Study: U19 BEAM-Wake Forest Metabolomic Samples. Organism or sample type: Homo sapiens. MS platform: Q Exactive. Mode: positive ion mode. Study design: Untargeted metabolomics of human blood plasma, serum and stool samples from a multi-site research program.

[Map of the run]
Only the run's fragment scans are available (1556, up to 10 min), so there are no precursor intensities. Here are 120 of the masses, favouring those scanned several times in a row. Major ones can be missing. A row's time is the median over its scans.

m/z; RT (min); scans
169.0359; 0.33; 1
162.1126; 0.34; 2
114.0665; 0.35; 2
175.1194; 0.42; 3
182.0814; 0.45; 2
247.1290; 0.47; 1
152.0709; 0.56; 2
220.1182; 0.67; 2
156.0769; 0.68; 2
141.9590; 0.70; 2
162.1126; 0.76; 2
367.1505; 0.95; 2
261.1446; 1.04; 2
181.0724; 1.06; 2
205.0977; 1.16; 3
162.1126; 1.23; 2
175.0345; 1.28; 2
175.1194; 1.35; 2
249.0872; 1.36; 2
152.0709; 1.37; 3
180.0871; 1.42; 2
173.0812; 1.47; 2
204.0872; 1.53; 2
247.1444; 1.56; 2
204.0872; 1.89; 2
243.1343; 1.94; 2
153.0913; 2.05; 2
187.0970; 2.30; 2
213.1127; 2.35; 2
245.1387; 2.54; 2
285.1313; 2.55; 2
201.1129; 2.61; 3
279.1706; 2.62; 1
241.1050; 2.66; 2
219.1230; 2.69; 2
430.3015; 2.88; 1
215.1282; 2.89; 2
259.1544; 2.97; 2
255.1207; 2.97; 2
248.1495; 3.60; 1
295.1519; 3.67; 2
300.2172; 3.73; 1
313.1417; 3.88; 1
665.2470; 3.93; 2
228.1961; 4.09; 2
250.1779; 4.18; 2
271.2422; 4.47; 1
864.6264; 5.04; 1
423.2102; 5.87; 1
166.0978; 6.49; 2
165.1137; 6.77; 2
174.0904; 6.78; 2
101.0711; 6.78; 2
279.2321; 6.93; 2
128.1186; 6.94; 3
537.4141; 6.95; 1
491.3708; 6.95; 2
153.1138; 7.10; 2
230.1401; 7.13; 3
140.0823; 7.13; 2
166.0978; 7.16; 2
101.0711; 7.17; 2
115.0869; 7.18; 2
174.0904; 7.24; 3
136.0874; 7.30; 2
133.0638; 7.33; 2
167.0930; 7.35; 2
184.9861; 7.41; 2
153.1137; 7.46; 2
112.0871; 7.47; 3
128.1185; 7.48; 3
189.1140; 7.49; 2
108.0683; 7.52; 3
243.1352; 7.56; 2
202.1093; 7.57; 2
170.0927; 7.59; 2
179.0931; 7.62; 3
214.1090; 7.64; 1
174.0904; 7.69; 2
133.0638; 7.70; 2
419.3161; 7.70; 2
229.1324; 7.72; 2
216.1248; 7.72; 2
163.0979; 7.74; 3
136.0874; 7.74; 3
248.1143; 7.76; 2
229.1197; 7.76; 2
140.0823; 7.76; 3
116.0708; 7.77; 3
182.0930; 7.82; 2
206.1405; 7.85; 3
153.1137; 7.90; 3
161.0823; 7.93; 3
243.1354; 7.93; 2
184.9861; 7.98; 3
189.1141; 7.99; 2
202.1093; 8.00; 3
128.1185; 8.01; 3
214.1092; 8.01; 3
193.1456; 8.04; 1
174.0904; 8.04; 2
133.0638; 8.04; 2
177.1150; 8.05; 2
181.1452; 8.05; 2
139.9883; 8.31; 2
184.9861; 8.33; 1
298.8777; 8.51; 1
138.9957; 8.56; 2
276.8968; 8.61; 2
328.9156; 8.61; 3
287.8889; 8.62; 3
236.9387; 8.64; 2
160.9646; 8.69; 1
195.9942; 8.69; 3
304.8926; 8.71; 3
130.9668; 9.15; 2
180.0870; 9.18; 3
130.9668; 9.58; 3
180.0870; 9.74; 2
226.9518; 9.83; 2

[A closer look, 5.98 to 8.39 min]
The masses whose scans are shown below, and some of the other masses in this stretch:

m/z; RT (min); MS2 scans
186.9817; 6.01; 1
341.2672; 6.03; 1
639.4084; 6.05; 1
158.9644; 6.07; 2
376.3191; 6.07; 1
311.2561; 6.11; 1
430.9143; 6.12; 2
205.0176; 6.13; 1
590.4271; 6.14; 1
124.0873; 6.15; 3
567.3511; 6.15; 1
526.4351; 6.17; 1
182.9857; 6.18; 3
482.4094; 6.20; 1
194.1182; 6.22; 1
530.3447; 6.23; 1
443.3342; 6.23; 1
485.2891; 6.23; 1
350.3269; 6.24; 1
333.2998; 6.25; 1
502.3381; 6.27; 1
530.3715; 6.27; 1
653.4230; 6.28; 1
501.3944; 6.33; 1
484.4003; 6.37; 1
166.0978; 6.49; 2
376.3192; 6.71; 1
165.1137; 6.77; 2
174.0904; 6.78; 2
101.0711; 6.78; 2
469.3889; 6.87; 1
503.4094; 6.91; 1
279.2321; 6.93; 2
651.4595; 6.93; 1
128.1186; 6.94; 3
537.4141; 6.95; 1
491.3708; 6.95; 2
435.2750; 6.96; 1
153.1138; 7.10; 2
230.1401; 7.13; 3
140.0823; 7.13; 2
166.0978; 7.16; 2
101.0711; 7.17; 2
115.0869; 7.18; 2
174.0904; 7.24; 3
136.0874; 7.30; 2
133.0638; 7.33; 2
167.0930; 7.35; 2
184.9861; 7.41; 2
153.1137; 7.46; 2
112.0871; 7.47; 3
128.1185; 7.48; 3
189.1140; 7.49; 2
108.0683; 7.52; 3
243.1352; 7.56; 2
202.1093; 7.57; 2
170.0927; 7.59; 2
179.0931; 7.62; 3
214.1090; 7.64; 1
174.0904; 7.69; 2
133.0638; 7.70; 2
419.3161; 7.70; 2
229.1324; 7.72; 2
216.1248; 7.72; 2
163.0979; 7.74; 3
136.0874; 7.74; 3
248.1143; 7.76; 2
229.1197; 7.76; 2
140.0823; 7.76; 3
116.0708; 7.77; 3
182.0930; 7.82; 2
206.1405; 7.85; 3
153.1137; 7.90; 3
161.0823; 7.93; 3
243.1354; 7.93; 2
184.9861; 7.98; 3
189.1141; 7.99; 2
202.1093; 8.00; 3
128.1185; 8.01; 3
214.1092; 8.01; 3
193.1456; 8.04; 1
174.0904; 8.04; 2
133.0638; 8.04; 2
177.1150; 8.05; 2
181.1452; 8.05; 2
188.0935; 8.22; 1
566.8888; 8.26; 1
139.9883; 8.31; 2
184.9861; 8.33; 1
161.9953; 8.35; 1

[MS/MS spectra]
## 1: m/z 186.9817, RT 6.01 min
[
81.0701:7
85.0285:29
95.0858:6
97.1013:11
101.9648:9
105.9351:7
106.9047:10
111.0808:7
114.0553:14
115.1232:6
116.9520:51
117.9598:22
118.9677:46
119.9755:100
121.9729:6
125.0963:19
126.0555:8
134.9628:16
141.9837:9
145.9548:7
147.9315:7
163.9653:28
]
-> Likely inorganic or metal-containing ion. Estimated probability 0.80.

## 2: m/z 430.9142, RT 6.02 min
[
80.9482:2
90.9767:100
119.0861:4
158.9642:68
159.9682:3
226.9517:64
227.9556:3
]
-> Likely salt cluster ion. Estimated probability 0.84.

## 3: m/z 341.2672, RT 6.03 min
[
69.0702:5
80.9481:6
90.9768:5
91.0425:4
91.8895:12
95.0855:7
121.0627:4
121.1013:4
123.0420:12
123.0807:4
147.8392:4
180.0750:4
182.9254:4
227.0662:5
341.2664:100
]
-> The ion is C18H38NaO4+. Another ion of the same compound would help confirm this.

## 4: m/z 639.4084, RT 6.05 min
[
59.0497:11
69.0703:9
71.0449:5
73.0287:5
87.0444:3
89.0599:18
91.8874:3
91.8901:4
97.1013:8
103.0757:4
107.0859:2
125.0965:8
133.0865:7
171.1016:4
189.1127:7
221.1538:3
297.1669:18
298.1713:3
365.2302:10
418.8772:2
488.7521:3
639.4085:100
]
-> Fragment formulas: 365.2302 C19H34NaO5+, 125.0965 C8H13O+, 97.1013 C7H13+, 89.0599 C4H9O2+, 69.0703 C5H9+, 59.0497 C3H7O+. Best ion formula, uncertain: C33H60NaO10+. Estimated probability 0.66.

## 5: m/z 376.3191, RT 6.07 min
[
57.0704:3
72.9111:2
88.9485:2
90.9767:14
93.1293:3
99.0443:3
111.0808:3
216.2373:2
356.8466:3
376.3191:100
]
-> Fragments with one fitting formula: 111.0808 C7H11O+, 99.0443 C5H7O2+, 57.0704 C4H9+.

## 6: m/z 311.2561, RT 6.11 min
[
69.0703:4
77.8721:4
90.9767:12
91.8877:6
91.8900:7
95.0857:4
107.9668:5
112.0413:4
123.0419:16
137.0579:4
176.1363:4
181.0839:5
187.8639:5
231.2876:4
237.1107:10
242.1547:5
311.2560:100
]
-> The ion is C17H36NaO3+. Another ion of the same compound would help confirm this.

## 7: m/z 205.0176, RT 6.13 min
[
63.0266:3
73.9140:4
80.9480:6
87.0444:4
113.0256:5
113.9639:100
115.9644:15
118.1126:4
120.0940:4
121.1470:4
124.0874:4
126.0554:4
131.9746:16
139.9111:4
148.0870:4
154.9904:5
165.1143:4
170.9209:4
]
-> Likely inorganic or metal-containing ion. Estimated probability 0.80.

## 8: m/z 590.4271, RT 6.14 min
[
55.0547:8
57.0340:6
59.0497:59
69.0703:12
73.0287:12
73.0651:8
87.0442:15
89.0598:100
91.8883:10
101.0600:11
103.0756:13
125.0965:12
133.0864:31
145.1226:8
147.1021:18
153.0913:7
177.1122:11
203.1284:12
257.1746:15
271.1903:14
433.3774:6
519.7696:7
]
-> Fragment formulas: 147.1021 C7H15O3+, 59.0497 C3H7O+. Ion C31H60NO9+, likely [M+NH4]+ of C31H56O9; structure open. Estimated probability 0.71.
Ranked candidates for C31H56O9 [M+NH4]+: CCCCCCCCCc1ccc(OCCOCCOCCOCCOCCOCCOCCOCCO)cc1 (39%); something else (61%)

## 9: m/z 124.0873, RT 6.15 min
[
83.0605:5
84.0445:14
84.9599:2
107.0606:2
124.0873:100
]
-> Mass differences fit NH3 to 107.0606. Fragment formulas: 107.0606 C6H7N2+, 83.0605 C4H7N2+. Best ion formula, uncertain: C6H10N3+.

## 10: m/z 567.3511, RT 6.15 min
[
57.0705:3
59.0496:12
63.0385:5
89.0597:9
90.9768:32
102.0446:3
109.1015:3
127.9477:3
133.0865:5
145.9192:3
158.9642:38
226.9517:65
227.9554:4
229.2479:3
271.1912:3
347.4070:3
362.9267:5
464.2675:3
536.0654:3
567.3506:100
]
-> Best ion formula, uncertain: C29H52NaO9+. This scan alone may not settle the call. Some main peaks are unassigned, so the spectrum may be mixed.

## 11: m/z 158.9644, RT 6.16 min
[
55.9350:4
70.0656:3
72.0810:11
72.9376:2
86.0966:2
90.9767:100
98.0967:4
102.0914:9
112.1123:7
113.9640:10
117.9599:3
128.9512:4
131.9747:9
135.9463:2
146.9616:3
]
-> Likely salt cluster ion. This scan alone may not settle the call. Estimated probability 0.78.

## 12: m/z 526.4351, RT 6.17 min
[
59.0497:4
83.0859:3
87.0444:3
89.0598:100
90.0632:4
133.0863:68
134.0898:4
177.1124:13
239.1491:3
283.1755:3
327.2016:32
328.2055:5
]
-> Fragments with one fitting formula: 133.0863 C6H13O3+, 89.0598 C4H9O2+.

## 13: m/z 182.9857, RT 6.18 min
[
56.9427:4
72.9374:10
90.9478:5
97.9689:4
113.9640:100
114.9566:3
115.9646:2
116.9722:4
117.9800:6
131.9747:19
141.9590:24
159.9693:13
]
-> Likely inorganic or metal-containing ion. Estimated probability 0.80.

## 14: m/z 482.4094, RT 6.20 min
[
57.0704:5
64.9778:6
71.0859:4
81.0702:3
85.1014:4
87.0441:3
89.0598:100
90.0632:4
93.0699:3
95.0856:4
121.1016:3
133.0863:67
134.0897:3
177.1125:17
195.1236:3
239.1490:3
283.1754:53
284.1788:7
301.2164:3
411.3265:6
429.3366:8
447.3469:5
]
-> Fragments with one fitting formula: 133.0863 C6H13O3+, 89.0598 C4H9O2+.

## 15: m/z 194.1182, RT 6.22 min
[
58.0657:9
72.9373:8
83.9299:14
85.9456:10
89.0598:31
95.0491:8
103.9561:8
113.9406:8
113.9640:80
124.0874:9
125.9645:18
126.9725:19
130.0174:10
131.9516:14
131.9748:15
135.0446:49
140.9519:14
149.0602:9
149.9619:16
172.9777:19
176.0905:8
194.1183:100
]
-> Mass differences fit C2H7N to 149.0602, C3H9N to 135.0446. Best ion formula, uncertain: C11H16NO2+. This spectrum alone may not be enough to confirm it. Some main peaks are unassigned, so the spectrum may be mixed.

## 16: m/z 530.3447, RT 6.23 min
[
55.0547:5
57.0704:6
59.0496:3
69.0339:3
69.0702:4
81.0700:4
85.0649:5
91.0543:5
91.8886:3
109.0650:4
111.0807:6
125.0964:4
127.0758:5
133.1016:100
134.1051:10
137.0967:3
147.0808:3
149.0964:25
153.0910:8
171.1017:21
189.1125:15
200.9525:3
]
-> Fragments with one fitting formula: 171.1017 C9H15O3+, 149.0964 C10H13O+, 133.1016 C10H13+, 111.0807 C7H11O+, 57.0704 C4H9+. Tentative formulas, best first: C26H48N3O8+ 0.08.

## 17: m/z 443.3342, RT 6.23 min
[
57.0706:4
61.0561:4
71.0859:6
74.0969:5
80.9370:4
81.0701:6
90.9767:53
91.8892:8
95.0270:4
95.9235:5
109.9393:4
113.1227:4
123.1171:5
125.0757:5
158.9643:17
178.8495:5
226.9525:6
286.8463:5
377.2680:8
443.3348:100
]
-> Best ion formula, uncertain: C23H48NaO6+. Another ion of the same compound would help confirm this.

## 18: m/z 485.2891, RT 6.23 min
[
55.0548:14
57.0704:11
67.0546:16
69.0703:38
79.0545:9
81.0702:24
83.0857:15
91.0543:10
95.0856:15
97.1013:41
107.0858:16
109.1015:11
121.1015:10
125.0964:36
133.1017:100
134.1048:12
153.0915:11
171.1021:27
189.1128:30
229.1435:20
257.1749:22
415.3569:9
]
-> [M+H]+ of C29H40O6, probably CCCc1ccc(C2OC(C(O)CO)C3OC(c4ccc(CCC)cc4)OC(CCC)C3O2)cc1. This scan alone may not settle the call. Estimated probability 0.76.
Ranked candidates for C29H40O6 [M+H]+: CCCc1ccc(C2OC(C(O)CO)C3OC(c4ccc(CCC)cc4)OC(CCC)C3O2)cc1 (76%); something else (24%)

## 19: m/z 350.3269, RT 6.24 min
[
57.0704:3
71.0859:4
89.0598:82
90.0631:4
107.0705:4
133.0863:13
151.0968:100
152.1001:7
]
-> Assigned product ions: 151.0968 C6H15O4+, 107.0705 C4H11O3+. Tentatively 2-[2-(2-tridecoxyethoxy)ethoxy]ethanol, CCCCCCCCCCCCCOCCOCCOCCO or a related isomer (C19H40O4, [M+NH4]+). Estimated probability 0.50.

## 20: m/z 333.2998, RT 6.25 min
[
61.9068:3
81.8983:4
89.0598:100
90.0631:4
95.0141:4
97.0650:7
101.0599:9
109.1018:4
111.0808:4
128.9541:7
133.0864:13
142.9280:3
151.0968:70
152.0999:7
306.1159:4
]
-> Comes out with scan 19, and together they fit one molecule, C19H40O4, as [M+NH4]+ there and [M+H]+ here. Fragments: 151.0968 C6H15O4+, 101.0599 C5H9O2+. Tentatively 2-[2-(2-tridecoxyethoxy)ethoxy]ethanol, CCCCCCCCCCCCCOCCOCCOCCO or a related isomer (C19H40O4, [M+H]+). Estimated probability 0.69. Class: Organooxygen compounds.

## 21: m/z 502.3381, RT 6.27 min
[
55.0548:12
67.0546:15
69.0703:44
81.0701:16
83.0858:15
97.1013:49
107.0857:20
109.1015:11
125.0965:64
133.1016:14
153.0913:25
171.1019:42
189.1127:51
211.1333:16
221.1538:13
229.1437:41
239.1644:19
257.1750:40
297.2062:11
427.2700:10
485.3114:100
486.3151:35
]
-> Assigned ions: 485.3114 C26H45O8+, 189.1127 C9H17O4+, 125.0965 C8H13O+. Ion C26H48NO8+, likely [M+NH4]+ of C26H44O8; structure open. Estimated probability 0.90.

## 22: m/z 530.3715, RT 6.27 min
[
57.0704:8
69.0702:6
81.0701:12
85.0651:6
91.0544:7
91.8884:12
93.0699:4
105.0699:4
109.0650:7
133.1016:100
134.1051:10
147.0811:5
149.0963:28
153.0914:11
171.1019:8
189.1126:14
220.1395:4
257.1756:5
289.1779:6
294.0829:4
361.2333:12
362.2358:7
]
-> Fragments with one fitting formula: 153.0914 C9H13O2+, 149.0963 C10H13O+, 133.1016 C10H13+, 81.0701 C6H9+, 57.0704 C4H9+.

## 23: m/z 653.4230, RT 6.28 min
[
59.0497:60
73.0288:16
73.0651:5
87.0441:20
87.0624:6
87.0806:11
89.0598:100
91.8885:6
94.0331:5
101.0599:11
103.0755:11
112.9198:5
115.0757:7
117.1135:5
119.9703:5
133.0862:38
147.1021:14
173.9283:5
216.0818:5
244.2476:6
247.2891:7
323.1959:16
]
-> Fragments with one fitting formula: 133.0862 C6H13O3+, 89.0598 C4H9O2+, 87.0441 C4H7O2+, 73.0288 C3H5O2+, 59.0497 C3H7O+.

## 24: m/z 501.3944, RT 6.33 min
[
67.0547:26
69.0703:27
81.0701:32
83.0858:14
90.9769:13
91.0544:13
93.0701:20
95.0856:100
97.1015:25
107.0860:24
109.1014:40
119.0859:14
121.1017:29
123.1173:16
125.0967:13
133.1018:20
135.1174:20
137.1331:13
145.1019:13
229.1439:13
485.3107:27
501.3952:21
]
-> Fragment formulas: 109.1014 C8H13+, 95.0856 C7H11+, 81.0701 C6H9+. The ion is C32H53O4+. Estimated probability 0.97.

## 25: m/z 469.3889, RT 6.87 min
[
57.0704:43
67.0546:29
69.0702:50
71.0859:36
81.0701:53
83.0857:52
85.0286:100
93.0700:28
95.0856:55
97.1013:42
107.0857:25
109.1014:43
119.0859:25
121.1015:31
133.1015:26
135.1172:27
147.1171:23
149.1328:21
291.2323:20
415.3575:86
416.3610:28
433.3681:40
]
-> Best ion formula, uncertain: C28H53O5+. Another ion of the same compound would help confirm this. Estimated probability 0.86.

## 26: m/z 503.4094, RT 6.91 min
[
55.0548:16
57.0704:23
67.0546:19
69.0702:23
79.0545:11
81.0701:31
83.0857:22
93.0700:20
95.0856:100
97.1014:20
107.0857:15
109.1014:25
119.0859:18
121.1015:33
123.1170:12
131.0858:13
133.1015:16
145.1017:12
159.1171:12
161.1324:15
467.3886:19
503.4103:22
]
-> Fragment formulas: 121.1015 C9H13+, 109.1014 C8H13+, 95.0856 C7H11+, 81.0701 C6H9+. The ion is C32H55O4+. Estimated probability 0.99.

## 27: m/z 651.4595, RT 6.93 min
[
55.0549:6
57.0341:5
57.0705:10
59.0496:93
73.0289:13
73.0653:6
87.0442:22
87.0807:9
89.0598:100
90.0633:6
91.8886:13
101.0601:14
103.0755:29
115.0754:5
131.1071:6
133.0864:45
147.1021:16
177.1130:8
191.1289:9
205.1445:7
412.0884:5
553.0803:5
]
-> Fragments with one fitting formula: 133.0864 C6H13O3+, 103.0755 C5H11O2+, 89.0598 C4H9O2+, 87.0442 C4H7O2+, 59.0496 C3H7O+. Tentative formulas, best first: C34H68O9P+ 0.27; C36H63N2O8+ 0.18.

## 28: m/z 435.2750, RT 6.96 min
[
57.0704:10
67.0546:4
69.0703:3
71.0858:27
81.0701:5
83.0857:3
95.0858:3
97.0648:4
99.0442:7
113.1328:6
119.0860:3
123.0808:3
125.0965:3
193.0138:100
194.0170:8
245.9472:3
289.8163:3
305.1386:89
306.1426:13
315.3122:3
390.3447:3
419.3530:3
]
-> Assigned ions: 305.1386 C17H21O5+, 193.0138 C9H5O5+. Ion C25H39O6+, likely [M+H]+ of C25H38O6; structure open. Estimated probability 0.95.
Ranked candidates for C25H38O6 [M+H]+: 2,5-bis(2-ethylhexoxycarbonyl)benzoic acid, CCCCC(CC)COC(=O)c1ccc(C(=O)OCC(CC)CCCC)c(C(=O)O)c1 (10%); 2,4-Di-(2-ethylhexyl) trimellitate, CCCCC(CC)COC(=O)c1ccc(C(=O)O)c(C(=O)OCC(CC)CCCC)c1 (6%); 3,4-bis(2-ethylhexoxycarbonyl)benzoic acid, CCCCC(CC)COC(=O)c1ccc(C(=O)O)cc1C(=O)OCC(CC)CCCC (6%); 2,5-bis(octoxycarbonyl)benzoic acid, CCCCCCCCOC(=O)c1ccc(C(=O)OCCCCCCCC)c(C(=O)O)c1 (4%); something else (74%)

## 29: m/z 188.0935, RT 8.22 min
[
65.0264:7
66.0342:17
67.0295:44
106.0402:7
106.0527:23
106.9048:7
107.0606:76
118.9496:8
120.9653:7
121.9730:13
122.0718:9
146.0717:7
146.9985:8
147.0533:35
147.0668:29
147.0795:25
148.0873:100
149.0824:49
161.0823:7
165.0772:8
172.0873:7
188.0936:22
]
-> Best ion formula, uncertain: C9H10N5+. Possibly formed in the source. Estimated probability 0.70.

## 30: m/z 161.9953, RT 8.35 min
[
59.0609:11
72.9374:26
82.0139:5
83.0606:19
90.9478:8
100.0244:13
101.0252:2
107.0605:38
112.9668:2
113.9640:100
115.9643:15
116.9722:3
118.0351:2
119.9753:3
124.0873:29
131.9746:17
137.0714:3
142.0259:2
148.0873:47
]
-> Reads as iron adduct ion (FeC2H11O3Na+). Estimated probability 0.96.

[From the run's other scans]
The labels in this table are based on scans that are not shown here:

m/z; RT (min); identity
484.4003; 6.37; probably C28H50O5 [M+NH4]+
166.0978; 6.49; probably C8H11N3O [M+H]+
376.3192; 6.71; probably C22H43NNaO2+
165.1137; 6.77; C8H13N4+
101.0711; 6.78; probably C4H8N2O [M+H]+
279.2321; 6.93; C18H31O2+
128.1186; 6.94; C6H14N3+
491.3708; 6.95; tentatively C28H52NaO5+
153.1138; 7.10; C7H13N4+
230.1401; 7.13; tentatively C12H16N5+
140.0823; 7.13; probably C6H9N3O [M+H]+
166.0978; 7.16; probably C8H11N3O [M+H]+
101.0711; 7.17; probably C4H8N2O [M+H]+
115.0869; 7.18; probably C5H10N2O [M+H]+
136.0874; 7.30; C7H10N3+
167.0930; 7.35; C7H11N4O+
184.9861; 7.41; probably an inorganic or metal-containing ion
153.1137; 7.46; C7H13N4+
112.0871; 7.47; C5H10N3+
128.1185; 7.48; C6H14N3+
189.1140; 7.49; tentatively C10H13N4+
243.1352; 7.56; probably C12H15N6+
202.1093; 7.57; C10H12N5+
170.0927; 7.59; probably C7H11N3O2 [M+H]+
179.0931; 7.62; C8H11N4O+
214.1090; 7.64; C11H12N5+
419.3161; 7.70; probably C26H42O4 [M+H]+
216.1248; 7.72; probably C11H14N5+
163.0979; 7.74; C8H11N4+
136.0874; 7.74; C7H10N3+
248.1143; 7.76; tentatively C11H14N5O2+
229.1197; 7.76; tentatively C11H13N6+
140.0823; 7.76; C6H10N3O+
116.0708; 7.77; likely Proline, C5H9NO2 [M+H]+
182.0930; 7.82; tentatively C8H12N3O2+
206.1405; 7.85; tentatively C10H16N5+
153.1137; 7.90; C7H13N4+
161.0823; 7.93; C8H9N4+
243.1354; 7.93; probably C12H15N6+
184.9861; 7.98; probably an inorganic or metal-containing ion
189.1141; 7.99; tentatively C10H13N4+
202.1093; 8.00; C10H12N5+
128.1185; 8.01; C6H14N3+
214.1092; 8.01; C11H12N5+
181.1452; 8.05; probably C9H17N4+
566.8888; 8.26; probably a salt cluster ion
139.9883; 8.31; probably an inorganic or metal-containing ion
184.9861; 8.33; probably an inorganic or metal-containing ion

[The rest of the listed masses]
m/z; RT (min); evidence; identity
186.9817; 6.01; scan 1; probably an inorganic or metal-containing ion
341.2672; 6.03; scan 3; probably C18H38NaO4+
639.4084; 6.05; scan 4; tentatively C33H60NaO10+
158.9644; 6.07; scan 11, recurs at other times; probably a salt cluster ion (perhaps background, or a peak's tail)
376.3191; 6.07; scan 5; unassigned
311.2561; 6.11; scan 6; probably C17H36NaO3+
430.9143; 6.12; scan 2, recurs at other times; probably a salt cluster ion (perhaps background, or a peak's tail)
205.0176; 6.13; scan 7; probably an inorganic or metal-containing ion
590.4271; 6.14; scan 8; probably C31H56O9 [M+NH4]+
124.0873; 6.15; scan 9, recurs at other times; tentatively C6H10N3+ (perhaps background, or a peak's tail)
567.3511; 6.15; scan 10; tentatively C29H52NaO9+ (the spectrum may be mixed)
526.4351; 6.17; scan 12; unassigned
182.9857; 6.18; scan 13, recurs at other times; probably an inorganic or metal-containing ion (perhaps background, or a peak's tail)
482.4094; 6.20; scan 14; unassigned
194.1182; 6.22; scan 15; tentatively C11H16NO2+ (the spectrum may be mixed)
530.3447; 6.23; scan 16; unassigned
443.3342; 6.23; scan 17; tentatively C23H48NaO6+
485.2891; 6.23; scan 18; likely CCCc1ccc(C2OC(C(O)CO)C3OC(c4ccc(CCC)cc4)OC(CCC)C3O2)cc1, C29H40O6 [M+H]+
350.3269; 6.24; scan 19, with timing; probably [M+NH4]+ of the molecule that gives 333.2998 (tentatively 2-[2-(2-tridecoxyethoxy)ethoxy]ethanol or an isomer), usually a lab contaminant
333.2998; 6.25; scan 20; tentatively 2-[2-(2-tridecoxyethoxy)ethoxy]ethanol or an isomer, C19H40O4 [M+H]+, usually a lab contaminant
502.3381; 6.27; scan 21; probably C26H44O8 [M+NH4]+
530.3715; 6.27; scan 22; unassigned
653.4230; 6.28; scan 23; unassigned
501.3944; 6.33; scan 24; C32H53O4+
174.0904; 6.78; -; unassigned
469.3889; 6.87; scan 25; tentatively C28H53O5+
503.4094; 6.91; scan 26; C32H55O4+
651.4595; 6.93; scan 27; unassigned
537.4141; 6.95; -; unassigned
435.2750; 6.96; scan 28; probably C25H38O6 [M+H]+
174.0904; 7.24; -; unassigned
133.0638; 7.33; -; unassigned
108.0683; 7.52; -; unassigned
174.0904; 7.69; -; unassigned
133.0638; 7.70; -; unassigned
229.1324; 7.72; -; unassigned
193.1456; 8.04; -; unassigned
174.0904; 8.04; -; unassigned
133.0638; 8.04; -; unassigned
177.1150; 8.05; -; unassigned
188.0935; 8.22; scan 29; tentatively C9H10N5+
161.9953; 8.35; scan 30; probably an iron adduct ion

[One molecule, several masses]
- At 6.25 min, 2 masses probably come from one molecule, tentatively 2-[2-(2-tridecoxyethoxy)ethoxy]ethanol or an isomer (C19H40O4), usually a lab contaminant: 333.2998 [M+H]+ and 350.3269 [M+NH4]+.